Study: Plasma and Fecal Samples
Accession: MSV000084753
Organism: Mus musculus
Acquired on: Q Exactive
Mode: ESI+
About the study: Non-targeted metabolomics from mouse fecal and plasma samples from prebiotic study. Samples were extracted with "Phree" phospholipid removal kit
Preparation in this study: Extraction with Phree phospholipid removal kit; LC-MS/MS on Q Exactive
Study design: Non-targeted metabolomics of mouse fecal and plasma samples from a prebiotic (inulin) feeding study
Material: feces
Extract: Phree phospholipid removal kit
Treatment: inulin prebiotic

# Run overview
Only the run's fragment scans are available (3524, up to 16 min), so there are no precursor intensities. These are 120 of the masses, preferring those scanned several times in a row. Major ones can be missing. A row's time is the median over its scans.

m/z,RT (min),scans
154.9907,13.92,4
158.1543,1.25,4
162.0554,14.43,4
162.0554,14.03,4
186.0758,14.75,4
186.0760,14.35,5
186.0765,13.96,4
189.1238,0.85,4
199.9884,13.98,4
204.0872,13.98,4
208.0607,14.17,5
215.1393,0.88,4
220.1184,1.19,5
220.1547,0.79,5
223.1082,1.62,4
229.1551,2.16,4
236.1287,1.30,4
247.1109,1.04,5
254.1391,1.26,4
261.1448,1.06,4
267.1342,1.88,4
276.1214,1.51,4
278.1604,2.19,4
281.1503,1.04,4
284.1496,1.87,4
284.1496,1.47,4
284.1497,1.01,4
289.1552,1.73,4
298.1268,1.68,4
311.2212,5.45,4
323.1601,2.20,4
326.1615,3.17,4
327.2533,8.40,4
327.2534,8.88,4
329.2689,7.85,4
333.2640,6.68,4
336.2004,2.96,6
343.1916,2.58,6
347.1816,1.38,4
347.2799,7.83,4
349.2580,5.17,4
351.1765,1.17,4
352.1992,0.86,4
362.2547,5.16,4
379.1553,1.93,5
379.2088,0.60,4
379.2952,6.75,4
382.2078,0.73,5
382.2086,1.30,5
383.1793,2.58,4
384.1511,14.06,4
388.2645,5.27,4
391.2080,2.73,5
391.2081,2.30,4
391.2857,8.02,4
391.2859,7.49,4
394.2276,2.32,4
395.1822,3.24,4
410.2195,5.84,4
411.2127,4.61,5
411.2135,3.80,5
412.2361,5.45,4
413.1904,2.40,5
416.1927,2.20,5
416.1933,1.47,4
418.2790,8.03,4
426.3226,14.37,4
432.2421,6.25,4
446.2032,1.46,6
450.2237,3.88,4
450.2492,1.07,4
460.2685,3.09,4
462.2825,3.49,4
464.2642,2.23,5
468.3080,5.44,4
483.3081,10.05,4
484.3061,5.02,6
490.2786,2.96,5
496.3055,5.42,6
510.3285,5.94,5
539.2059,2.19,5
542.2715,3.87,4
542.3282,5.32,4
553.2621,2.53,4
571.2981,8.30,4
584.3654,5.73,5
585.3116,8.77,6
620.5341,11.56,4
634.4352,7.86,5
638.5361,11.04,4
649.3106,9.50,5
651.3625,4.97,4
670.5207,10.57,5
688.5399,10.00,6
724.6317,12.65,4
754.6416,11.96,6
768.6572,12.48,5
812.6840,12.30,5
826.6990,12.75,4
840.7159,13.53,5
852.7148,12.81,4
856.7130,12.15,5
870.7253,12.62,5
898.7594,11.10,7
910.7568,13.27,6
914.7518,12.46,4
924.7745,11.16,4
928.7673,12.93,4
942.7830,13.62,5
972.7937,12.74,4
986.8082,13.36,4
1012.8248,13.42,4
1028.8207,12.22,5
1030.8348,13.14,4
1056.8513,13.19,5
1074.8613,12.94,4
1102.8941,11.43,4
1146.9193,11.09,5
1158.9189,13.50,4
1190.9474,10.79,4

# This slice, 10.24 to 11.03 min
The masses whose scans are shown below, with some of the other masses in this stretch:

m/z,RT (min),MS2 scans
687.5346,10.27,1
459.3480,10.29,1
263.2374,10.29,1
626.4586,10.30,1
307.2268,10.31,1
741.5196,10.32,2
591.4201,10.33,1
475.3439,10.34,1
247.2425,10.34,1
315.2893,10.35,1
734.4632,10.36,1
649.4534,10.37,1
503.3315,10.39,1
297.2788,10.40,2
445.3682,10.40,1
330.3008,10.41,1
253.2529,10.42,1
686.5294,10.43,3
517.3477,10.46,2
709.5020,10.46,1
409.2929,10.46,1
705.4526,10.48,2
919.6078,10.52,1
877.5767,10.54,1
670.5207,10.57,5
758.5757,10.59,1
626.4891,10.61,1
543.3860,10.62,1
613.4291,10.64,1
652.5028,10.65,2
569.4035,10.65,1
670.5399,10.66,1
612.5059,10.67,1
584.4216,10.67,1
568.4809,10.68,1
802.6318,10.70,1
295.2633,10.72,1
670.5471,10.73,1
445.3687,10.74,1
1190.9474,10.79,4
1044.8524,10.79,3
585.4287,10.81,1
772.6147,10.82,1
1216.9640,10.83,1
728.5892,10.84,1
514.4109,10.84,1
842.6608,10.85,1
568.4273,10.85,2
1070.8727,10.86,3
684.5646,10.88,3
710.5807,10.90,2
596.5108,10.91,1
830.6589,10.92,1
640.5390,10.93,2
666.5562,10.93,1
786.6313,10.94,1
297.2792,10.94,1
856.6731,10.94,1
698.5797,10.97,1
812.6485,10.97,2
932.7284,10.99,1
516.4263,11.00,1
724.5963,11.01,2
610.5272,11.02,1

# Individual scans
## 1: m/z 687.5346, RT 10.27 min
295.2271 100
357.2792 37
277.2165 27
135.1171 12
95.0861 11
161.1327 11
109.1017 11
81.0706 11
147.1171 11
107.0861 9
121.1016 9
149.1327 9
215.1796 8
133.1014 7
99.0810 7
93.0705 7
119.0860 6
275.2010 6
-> Candidate ion formulas, none certain: C46H71O4+ 0.53. If right, neutral C46H70O4, [M+H]+. Under C46H71O4+: assigned product ions: 357.2792 C24H37O2+, 295.2271 C18H31O3+, 277.2165 C18H29O2+, 275.2010 C18H27O2+, 215.1796 C16H23+, 161.1327 C12H17+, 149.1327 C11H17+, 147.1171 C11H15+, 135.1171 C10H15+, 133.1014 C10H13+, 121.1016 C9H13+, 119.0860 C9H11+, 109.1017 C8H13+, 107.0861 C8H11+, 99.0810 C6H11O+, 95.0861 C7H11+, 93.0705 C7H9+, 81.0706 C6H9+.

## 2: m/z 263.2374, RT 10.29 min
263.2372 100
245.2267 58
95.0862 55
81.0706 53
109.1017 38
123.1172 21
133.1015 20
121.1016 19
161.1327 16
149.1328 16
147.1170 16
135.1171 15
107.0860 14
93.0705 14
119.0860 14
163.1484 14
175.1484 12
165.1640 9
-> Ion formula C18H31O+; adduct and structure open.
Peak assignments: 81.0706: C6H9+ | 93.0705: C7H9+ | 95.0862: C7H11+ | 107.0860: C8H11+ | 109.1017: C8H13+ | 119.0860: C9H11+ | 121.1016: C9H13+ | 123.1172: C9H15+ | 133.1015: C10H13+ | 135.1171: C10H15+ | 147.1170: C11H15+ | 149.1328: C11H17+ | 161.1327: C12H17+ | 163.1484: C12H19+ | 165.1640: C12H21+ loss of C6H10O | 175.1484: C13H19+ loss of C5H12O | 245.2267: C18H29+ loss of H2O | 263.2372: precursor

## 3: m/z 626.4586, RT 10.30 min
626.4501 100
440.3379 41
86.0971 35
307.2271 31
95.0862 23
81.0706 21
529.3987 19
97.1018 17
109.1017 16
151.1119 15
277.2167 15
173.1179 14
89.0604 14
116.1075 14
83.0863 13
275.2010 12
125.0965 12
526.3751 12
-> Small ions: 173.1179 C9H17O3+, 125.0965 C8H13O+, 116.1075 C6H14NO+, 109.1017 C8H13+, 97.1018 C7H13+, 95.0862 C7H11+, 89.0604 C4H9O2+, 86.0971 C5H12N+, 83.0863 C6H11+, 81.0706 C6H9+.

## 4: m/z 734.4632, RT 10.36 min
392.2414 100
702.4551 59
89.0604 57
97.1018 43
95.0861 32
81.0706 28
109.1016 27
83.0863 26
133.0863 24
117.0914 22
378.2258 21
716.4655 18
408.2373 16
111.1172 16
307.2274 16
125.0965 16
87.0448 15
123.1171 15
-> Small ions: 133.0863 C6H13O3+, 125.0965 C8H13O+, 123.1171 C9H15+, 117.0914 C6H13O2+, 111.1172 C8H15+, 109.1016 C8H13+, 97.1018 C7H13+, 95.0861 C7H11+, 89.0604 C4H9O2+, 87.0448 C4H7O2+, 83.0863 C6H11+, 81.0706 C6H9+.

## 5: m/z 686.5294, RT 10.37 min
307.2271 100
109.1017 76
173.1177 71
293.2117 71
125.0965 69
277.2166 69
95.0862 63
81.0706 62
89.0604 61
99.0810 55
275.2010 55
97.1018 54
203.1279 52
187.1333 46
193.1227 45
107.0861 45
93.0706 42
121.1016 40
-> Small ions: 125.0965 C8H13O+, 121.1016 C9H13+, 109.1017 C8H13+, 107.0861 C8H11+, 99.0810 C6H11O+, 97.1018 C7H13+, 95.0862 C7H11+, 93.0706 C7H9+, 89.0604 C4H9O2+, 81.0706 C6H9+.

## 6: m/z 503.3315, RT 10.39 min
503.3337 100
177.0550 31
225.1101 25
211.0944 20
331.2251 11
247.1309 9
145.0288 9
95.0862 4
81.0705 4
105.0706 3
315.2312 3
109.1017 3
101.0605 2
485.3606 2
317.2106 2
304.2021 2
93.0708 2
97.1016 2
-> Small ions: 109.1017 C8H13+, 105.0706 C8H9+, 101.0605 C5H9O2+, 97.1016 C7H13+, 95.0862 C7H11+, 93.0708 C7H9+, 81.0705 C6H9+.

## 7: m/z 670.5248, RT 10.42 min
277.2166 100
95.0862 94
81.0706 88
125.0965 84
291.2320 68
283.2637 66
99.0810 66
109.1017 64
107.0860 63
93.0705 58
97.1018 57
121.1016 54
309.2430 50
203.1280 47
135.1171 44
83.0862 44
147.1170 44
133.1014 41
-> Candidate ion formulas, none certain: C38H72NO8+ 0.80. If right, neutral C38H71NO8, [M+H]+. Under C38H72NO8+: assigned ions: 309.2430 C19H33O3+, 291.2320 C19H31O2+, 283.2637 C18H35O2+, 277.2166 C18H29O2+, 203.1280 C10H19O4+, 147.1170 C11H15+, 135.1171 C10H15+, 133.1014 C10H13+, 125.0965 C8H13O+, 121.1016 C9H13+, 109.1017 C8H13+, 107.0860 C8H11+, 99.0810 C6H11O+, 97.1018 C7H13+, 95.0862 C7H11+, 93.0705 C7H9+, 83.0862 C6H11+, 81.0706 C6H9+.

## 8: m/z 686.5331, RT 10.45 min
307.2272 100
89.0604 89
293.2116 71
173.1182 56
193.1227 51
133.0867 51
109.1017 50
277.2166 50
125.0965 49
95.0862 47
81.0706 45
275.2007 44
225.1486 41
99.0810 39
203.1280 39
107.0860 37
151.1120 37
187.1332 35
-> Small ions: 173.1182 C9H17O3+, 133.0867 C6H13O3+, 125.0965 C8H13O+, 109.1017 C8H13+, 107.0860 C8H11+, 99.0810 C6H11O+, 95.0862 C7H11+, 89.0604 C4H9O2+, 81.0706 C6H9+.

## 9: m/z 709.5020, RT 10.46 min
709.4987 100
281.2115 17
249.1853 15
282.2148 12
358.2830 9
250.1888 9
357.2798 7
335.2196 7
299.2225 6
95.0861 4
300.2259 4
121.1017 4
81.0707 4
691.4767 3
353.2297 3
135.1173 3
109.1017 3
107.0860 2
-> Small ions: 135.1173 C10H15+, 121.1017 C9H13+, 109.1017 C8H13+, 107.0860 C8H11+, 95.0861 C7H11+, 81.0707 C6H9+.

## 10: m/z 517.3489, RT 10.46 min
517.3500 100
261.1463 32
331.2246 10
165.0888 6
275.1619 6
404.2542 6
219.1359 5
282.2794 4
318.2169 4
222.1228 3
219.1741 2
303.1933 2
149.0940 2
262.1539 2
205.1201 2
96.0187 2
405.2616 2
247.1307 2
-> Best ion formula, uncertain: C29H50NaO6+. This ion alone may not settle the call.
Peak assignments: 149.0940: C8H14NaO+ | 165.0888: C8H14NaO2+ | 205.1201: C11H18NaO2+ | 219.1359: C12H20NaO2+ | 219.1741: C15H23O+ | 247.1307: C13H20NaO3+ | 261.1463: C14H22NaO3+ | 275.1619: C15H24NaO3+ | 303.1933: C17H28NaO3+ | 331.2246: C19H32NaO3+ | 404.2542: C22H37NaO5+• | 405.2616: C22H38NaO5+ | 517.3500: precursor

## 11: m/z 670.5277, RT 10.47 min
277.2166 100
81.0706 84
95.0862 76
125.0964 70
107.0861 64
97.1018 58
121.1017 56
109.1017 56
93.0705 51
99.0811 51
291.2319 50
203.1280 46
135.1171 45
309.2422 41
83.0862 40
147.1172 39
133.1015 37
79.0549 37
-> Candidate ion formulas, none certain: C38H72NO8+ 0.51. If right, neutral C38H71NO8, [M+H]+. Under C38H72NO8+: fragment formulas: 309.2422 C19H33O3+, 291.2319 C19H31O2+, 277.2166 C18H29O2+, 203.1280 C10H19O4+, 147.1172 C11H15+, 135.1171 C10H15+, 133.1015 C10H13+, 125.0964 C8H13O+, 121.1017 C9H13+, 109.1017 C8H13+, 107.0861 C8H11+, 99.0811 C6H11O+, 97.1018 C7H13+, 95.0862 C7H11+, 93.0705 C7H9+, 83.0862 C6H11+, 81.0706 C6H9+, 79.0549 C6H7+.

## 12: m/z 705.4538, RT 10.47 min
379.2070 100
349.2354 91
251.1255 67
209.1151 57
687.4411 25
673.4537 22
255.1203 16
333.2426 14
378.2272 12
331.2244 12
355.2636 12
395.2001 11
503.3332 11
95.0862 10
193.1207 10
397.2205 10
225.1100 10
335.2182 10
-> Small ions: 95.0862 C7H11+.

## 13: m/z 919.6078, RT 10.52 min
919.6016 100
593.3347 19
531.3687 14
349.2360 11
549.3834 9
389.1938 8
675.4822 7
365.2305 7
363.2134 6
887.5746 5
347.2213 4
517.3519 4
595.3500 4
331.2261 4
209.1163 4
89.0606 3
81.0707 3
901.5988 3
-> Losses from the precursor: H2O to 901.5988. Small ions: 89.0606 C4H9O2+, 81.0707 C6H9+.

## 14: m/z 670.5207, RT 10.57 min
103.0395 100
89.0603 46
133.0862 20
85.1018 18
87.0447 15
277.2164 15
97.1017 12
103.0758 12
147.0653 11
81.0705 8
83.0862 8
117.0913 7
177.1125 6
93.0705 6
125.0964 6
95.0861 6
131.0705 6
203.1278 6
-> Small ions: 125.0964 C8H13O+, 117.0913 C6H13O2+, 103.0758 C5H11O2+, 103.0395 C4H7O3+, 97.1017 C7H13+, 95.0861 C7H11+, 93.0705 C7H9+, 89.0603 C4H9O2+, 87.0447 C4H7O2+, 85.1018 C6H13+, 83.0862 C6H11+, 81.0705 C6H9+.

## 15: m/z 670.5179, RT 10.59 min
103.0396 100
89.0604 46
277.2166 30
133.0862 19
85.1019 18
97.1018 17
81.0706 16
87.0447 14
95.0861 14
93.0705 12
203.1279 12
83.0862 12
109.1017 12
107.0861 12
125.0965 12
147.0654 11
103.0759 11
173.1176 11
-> Small ions: 125.0965 C8H13O+, 109.1017 C8H13+, 107.0861 C8H11+, 103.0759 C5H11O2+, 103.0396 C4H7O3+, 97.1018 C7H13+, 95.0861 C7H11+, 93.0705 C7H9+, 89.0604 C4H9O2+, 87.0447 C4H7O2+, 85.1019 C6H13+, 83.0862 C6H11+, 81.0706 C6H9+.

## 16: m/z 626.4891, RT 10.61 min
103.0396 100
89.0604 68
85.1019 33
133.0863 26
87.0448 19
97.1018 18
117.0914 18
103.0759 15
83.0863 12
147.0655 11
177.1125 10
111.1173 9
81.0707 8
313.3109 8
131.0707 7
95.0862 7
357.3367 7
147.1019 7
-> Tentatively CCCCCCCCCCCCCCCCOCCOCCOCCOCCOCCOCCOCCOCC(=O)O or a related isomer (C32H64O10, [M+NH4]+).
Peak assignments: 81.0707: C6H9+ | 83.0863: C6H11+ | 85.1019: C6H13+ | 87.0448: C4H7O2+ | 89.0604: C4H9O2+ | 95.0862: C7H11+ | 97.1018: C7H13+ | 103.0396: C4H7O3+ | 103.0759: C5H11O2+ | 111.1173: C8H15+ | 117.0914: C6H13O2+ | 131.0707: C6H11O3+ | 133.0863: C6H13O3+ | 147.0655: C6H11O4+ | 147.1019: C7H15O3+ | 177.1125: C8H17O4+ | 313.3109: C20H41O2+ | 357.3367: C22H45O3+

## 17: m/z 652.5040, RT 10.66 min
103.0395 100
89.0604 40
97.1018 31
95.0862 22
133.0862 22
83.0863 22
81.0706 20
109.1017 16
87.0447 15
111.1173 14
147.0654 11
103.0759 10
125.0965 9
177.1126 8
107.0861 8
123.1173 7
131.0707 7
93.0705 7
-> Likely formula C34H66O10 ([M+NH4]+, ion C34H70NO10+). Class: Carboxylic acids and derivatives.
Chance of each structure for C34H66O10 [M+NH4]+: CCCCCCCCC=CCCCCCCCCOCCOCCOCCOCCOCCOCCOCCOCC(=O)O (in silico) 21% | not listed 79%
Peak assignments: 81.0706: C6H9+ | 83.0863: C6H11+ | 87.0447: C4H7O2+ | 93.0705: C7H9+ | 95.0862: C7H11+ | 97.1018: C7H13+ | 103.0395: C4H7O3+ | 103.0759: C5H11O2+ | 107.0861: C8H11+ | 109.1017: C8H13+ | 111.1173: C8H15+ | 123.1173: C9H15+ | 125.0965: C8H13O+ | 131.0707: C6H11O3+ | 147.0654: C6H11O4+

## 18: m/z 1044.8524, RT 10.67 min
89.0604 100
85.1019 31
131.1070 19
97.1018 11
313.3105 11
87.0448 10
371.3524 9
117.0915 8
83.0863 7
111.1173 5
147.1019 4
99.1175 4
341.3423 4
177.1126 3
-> Best ion formula, uncertain: C56H118NO15+.
Peak assignments: 83.0863: C6H11+ | 85.1019: C6H13+ | 87.0448: C4H7O2+ | 97.1018: C7H13+ | 99.1175: C7H15+ | 111.1173: C8H15+ | 117.0915: C6H13O2+ | 131.1070: C7H15O2+ | 147.1019: C7H15O3+ | 313.3105: C20H41O2+ | 341.3423: C22H45O2+ | 371.3524: C23H47O3+

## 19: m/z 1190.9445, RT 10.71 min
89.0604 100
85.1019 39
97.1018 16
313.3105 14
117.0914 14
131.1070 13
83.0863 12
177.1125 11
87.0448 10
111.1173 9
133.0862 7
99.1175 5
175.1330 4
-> Small ions: 131.1070 C7H15O2+, 117.0914 C6H13O2+, 111.1173 C8H15+, 99.1175 C7H15+, 97.1018 C7H13+, 89.0604 C4H9O2+, 87.0448 C4H7O2+, 85.1019 C6H13+, 83.0863 C6H11+.

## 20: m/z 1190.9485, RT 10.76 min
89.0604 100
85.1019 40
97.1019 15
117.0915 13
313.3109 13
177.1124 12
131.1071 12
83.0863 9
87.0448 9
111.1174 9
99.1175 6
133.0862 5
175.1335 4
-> Small ions: 131.1071 C7H15O2+, 117.0915 C6H13O2+, 111.1174 C8H15+, 99.1175 C7H15+, 97.1019 C7H13+, 89.0604 C4H9O2+, 87.0448 C4H7O2+, 85.1019 C6H13+, 83.0863 C6H11+.

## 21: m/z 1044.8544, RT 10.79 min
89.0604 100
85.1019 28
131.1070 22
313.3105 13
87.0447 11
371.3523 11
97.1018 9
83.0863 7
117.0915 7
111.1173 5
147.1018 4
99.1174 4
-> Best ion formula, uncertain: C56H118NO15+.
Peak assignments: 83.0863: C6H11+ | 85.1019: C6H13+ | 87.0447: C4H7O2+ | 97.1018: C7H13+ | 111.1173: C8H15+ | 117.0915: C6H13O2+ | 131.1070: C7H15O2+ | 147.1018: C7H15O3+ | 313.3105: C20H41O2+ | 371.3523: C23H47O3+

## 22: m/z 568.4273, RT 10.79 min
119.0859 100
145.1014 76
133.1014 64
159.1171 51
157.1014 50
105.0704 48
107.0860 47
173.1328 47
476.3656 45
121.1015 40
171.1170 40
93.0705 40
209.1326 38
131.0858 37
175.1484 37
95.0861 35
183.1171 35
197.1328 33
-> Small ions: 173.1328 C13H17+, 171.1170 C13H15+, 159.1171 C12H15+, 157.1014 C12H13+, 145.1014 C11H13+, 133.1014 C10H13+, 131.0858 C10H11+, 121.1015 C9H13+, 119.0859 C9H11+, 107.0860 C8H11+, 105.0704 C8H9+, 95.0861 C7H11+, 93.0705 C7H9+. Candidate ion formulas, none certain: C38H54N3O+ 0.15.

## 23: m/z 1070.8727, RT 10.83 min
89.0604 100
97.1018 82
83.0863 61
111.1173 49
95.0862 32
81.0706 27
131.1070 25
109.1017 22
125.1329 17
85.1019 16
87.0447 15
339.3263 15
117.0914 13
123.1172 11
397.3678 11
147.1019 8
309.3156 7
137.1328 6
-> Small ions: 137.1328 C10H17+, 125.1329 C9H17+, 123.1172 C9H15+, 117.0914 C6H13O2+, 111.1173 C8H15+, 109.1017 C8H13+, 97.1018 C7H13+, 95.0862 C7H11+, 89.0604 C4H9O2+, 87.0447 C4H7O2+, 85.1019 C6H13+, 83.0863 C6H11+, 81.0706 C6H9+.

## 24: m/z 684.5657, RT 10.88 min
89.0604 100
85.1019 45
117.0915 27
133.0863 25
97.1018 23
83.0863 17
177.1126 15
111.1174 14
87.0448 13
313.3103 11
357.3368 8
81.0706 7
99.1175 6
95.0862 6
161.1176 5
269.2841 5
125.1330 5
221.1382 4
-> Tentatively CCCCCCCCCCCCCCCCCCOCCOCCOCCOCCOCCOCCOCCOCCOCCO or a related isomer (C36H74O10, [M+NH4]+).
Peak assignments: 81.0706: C6H9+ | 83.0863: C6H11+ | 85.1019: C6H13+ | 87.0448: C4H7O2+ | 95.0862: C7H11+ | 97.1018: C7H13+ | 99.1175: C7H15+ | 111.1174: C8H15+ | 117.0915: C6H13O2+ | 125.1330: C9H17+ | 161.1176: C8H17O3+ | 269.2841: C18H37O+ | 313.3103: C20H41O2+ | 357.3368: C22H45O3+

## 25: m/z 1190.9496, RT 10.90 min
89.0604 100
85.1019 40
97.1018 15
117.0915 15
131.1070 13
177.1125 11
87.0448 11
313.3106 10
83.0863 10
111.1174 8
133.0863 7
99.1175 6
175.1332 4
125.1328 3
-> Small ions: 133.0863 C6H13O3+, 131.1070 C7H15O2+, 117.0915 C6H13O2+, 111.1174 C8H15+, 99.1175 C7H15+, 97.1018 C7H13+, 89.0604 C4H9O2+, 87.0448 C4H7O2+, 85.1019 C6H13+, 83.0863 C6H11+.

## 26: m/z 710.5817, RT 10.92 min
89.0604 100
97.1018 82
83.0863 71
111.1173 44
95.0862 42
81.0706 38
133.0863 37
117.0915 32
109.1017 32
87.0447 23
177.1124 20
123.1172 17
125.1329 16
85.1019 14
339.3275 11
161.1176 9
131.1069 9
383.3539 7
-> Likely formula C38H76O10 ([M+NH4]+, ion C38H80NO10+).
Chance of each structure for C38H76O10 [M+NH4]+: CCCCCCCCC=CCCCCCCCCOCCOCCOCCOCCOCCOCCOCCOCCOCCOCC 23% | not listed 77%
Peak assignments: 81.0706: C6H9+ | 83.0863: C6H11+ | 85.1019: C6H13+ | 87.0447: C4H7O2+ | 95.0862: C7H11+ | 97.1018: C7H13+ | 109.1017: C8H13+ | 111.1173: C8H15+ | 117.0915: C6H13O2+ | 123.1172: C9H15+ | 125.1329: C9H17+ | 131.1069: C7H15O2+ | 161.1176: C8H17O3+ | 339.3275: C22H43O2+ | 383.3539: C24H47O3+

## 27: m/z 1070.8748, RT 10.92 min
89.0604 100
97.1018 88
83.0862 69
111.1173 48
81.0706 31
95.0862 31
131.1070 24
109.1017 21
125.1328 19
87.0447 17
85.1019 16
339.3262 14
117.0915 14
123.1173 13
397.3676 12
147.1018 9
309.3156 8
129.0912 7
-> Likely formula C31H58O6 ([2M+NH4]+, ion C62H120NO12+). This ion alone may not settle the call.
Peak assignments: 81.0706: C6H9+ | 83.0862: C6H11+ | 85.1019: C6H13+ | 87.0447: C4H7O2+ | 95.0862: C7H11+ | 97.1018: C7H13+ | 109.1017: C8H13+ | 111.1173: C8H15+ | 117.0915: C6H13O2+ | 123.1173: C9H15+ | 125.1328: C9H17+ | 129.0912: C7H13O2+ | 131.1070: C7H15O2+ | 147.1018: C7H15O3+ | 309.3156: C21H41O+ | 339.3262: C22H43O2+ | 397.3676: C25H49O3+

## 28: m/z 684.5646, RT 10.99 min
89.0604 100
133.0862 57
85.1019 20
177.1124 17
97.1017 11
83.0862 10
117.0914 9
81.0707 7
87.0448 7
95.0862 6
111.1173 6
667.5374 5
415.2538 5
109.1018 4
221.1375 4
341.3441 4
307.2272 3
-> Likely CCCCCCCCCCCCCCCCCCOCCOCCOCCOCCOCCOCCOCCOCCOCCO or a close isomer (C36H74O10, [M+NH4]+).
Peak assignments: 81.0707: C6H9+ | 83.0862: C6H11+ | 85.1019: C6H13+ | 87.0448: C4H7O2+ | 95.0862: C7H11+ | 97.1017: C7H13+ | 109.1018: C8H13+ | 111.1173: C8H15+ | 117.0914: C6H13O2+ | 415.2538: C18H39O10+ | 667.5374: C36H75O10+ loss of NH3

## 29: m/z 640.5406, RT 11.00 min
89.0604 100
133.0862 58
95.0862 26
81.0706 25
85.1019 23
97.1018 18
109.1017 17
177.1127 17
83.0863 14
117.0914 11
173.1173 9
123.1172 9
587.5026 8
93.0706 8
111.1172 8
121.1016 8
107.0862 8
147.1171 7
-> Tentatively CCCCCCCCCCCCCCCCCCOCCOCCOCCOCCOCCOCCOCCOCCO or a related isomer (C34H70O9, [M+NH4]+). Class: Organooxygen compounds.
Peak assignments: 81.0706: C6H9+ | 83.0863: C6H11+ | 85.1019: C6H13+ | 93.0706: C7H9+ | 95.0862: C7H11+ | 97.1018: C7H13+ | 107.0862: C8H11+ | 109.1017: C8H13+ | 111.1172: C8H15+ | 117.0914: C6H13O2+ | 121.1016: C9H13+ | 123.1172: C9H15+ | 147.1171: C11H15+ | 173.1173: C9H17O3+

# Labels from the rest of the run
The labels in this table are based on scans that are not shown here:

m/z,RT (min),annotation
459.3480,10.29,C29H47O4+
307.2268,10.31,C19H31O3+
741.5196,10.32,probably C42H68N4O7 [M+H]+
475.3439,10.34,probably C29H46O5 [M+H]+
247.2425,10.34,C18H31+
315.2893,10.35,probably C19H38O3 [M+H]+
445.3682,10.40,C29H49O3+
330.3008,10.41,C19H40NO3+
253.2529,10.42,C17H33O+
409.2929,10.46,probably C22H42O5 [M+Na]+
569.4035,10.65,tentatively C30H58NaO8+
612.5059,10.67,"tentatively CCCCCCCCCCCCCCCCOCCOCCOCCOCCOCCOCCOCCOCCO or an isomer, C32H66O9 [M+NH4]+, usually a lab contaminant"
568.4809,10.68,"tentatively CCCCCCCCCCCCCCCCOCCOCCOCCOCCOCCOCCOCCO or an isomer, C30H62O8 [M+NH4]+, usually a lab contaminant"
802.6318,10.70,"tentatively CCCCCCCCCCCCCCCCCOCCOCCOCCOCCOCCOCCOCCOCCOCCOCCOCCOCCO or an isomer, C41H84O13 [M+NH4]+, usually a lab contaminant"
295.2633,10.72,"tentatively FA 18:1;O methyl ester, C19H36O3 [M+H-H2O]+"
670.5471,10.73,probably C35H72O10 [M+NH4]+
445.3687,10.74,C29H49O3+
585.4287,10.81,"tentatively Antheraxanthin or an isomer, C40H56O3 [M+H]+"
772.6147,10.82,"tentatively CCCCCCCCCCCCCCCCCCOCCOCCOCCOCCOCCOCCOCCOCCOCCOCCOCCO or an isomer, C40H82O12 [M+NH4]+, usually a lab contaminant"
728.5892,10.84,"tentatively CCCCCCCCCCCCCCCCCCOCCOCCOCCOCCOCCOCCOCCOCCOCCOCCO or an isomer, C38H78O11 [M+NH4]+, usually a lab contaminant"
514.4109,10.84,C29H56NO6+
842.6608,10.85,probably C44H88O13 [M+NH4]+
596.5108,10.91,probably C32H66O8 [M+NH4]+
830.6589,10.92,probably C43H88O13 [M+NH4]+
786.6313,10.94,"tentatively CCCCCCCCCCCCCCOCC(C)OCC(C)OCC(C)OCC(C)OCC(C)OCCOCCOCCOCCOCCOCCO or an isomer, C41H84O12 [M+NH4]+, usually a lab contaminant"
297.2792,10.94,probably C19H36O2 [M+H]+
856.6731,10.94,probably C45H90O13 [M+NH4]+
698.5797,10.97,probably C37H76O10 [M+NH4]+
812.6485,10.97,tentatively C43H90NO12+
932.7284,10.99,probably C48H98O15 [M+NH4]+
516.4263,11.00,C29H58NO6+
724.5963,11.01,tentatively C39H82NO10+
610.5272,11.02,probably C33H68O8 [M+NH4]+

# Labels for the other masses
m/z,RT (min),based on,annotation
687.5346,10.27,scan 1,not assigned
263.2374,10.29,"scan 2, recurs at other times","C18H31O+ (perhaps background, or a peak's tail)"
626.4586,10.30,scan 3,not assigned
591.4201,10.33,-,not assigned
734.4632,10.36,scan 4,not assigned
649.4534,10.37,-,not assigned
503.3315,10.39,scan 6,not assigned
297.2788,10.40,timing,probably [M+H-H2O]+ of the molecule that gives 315.2893 (C19H38O3)
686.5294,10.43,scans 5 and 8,not assigned
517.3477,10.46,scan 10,tentatively C29H50NaO6+
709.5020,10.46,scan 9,not assigned
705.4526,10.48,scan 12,not assigned
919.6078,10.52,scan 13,not assigned
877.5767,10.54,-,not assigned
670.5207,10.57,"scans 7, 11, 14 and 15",not assigned
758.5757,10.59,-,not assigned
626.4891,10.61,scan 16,"tentatively CCCCCCCCCCCCCCCCOCCOCCOCCOCCOCCOCCOCCOCC(=O)O or an isomer, C32H64O10 [M+NH4]+, usually a lab contaminant"
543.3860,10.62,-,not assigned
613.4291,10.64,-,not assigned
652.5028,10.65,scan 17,probably C34H66O10 [M+NH4]+
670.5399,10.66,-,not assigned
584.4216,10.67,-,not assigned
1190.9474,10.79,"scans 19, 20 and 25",not assigned
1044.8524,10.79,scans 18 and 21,tentatively C56H118NO15+
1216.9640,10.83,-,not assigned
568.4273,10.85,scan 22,not assigned
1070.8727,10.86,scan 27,probably C31H58O6 [2M+NH4]+
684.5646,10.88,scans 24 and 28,"likely CCCCCCCCCCCCCCCCCCOCCOCCOCCOCCOCCOCCOCCOCCOCCO or an isomer, C36H74O10 [M+NH4]+, usually a lab contaminant"
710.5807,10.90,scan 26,probably C38H76O10 [M+NH4]+
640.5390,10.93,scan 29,"tentatively CCCCCCCCCCCCCCCCCCOCCOCCOCCOCCOCCOCCOCCOCCO or an isomer, C34H70O9 [M+NH4]+, usually a lab contaminant"
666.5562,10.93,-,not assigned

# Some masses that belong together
- At 10.35 min, 2 masses probably come from one molecule, C19H38O3: 315.2893 [M+H]+ and 297.2788 [M+H-H2O]+.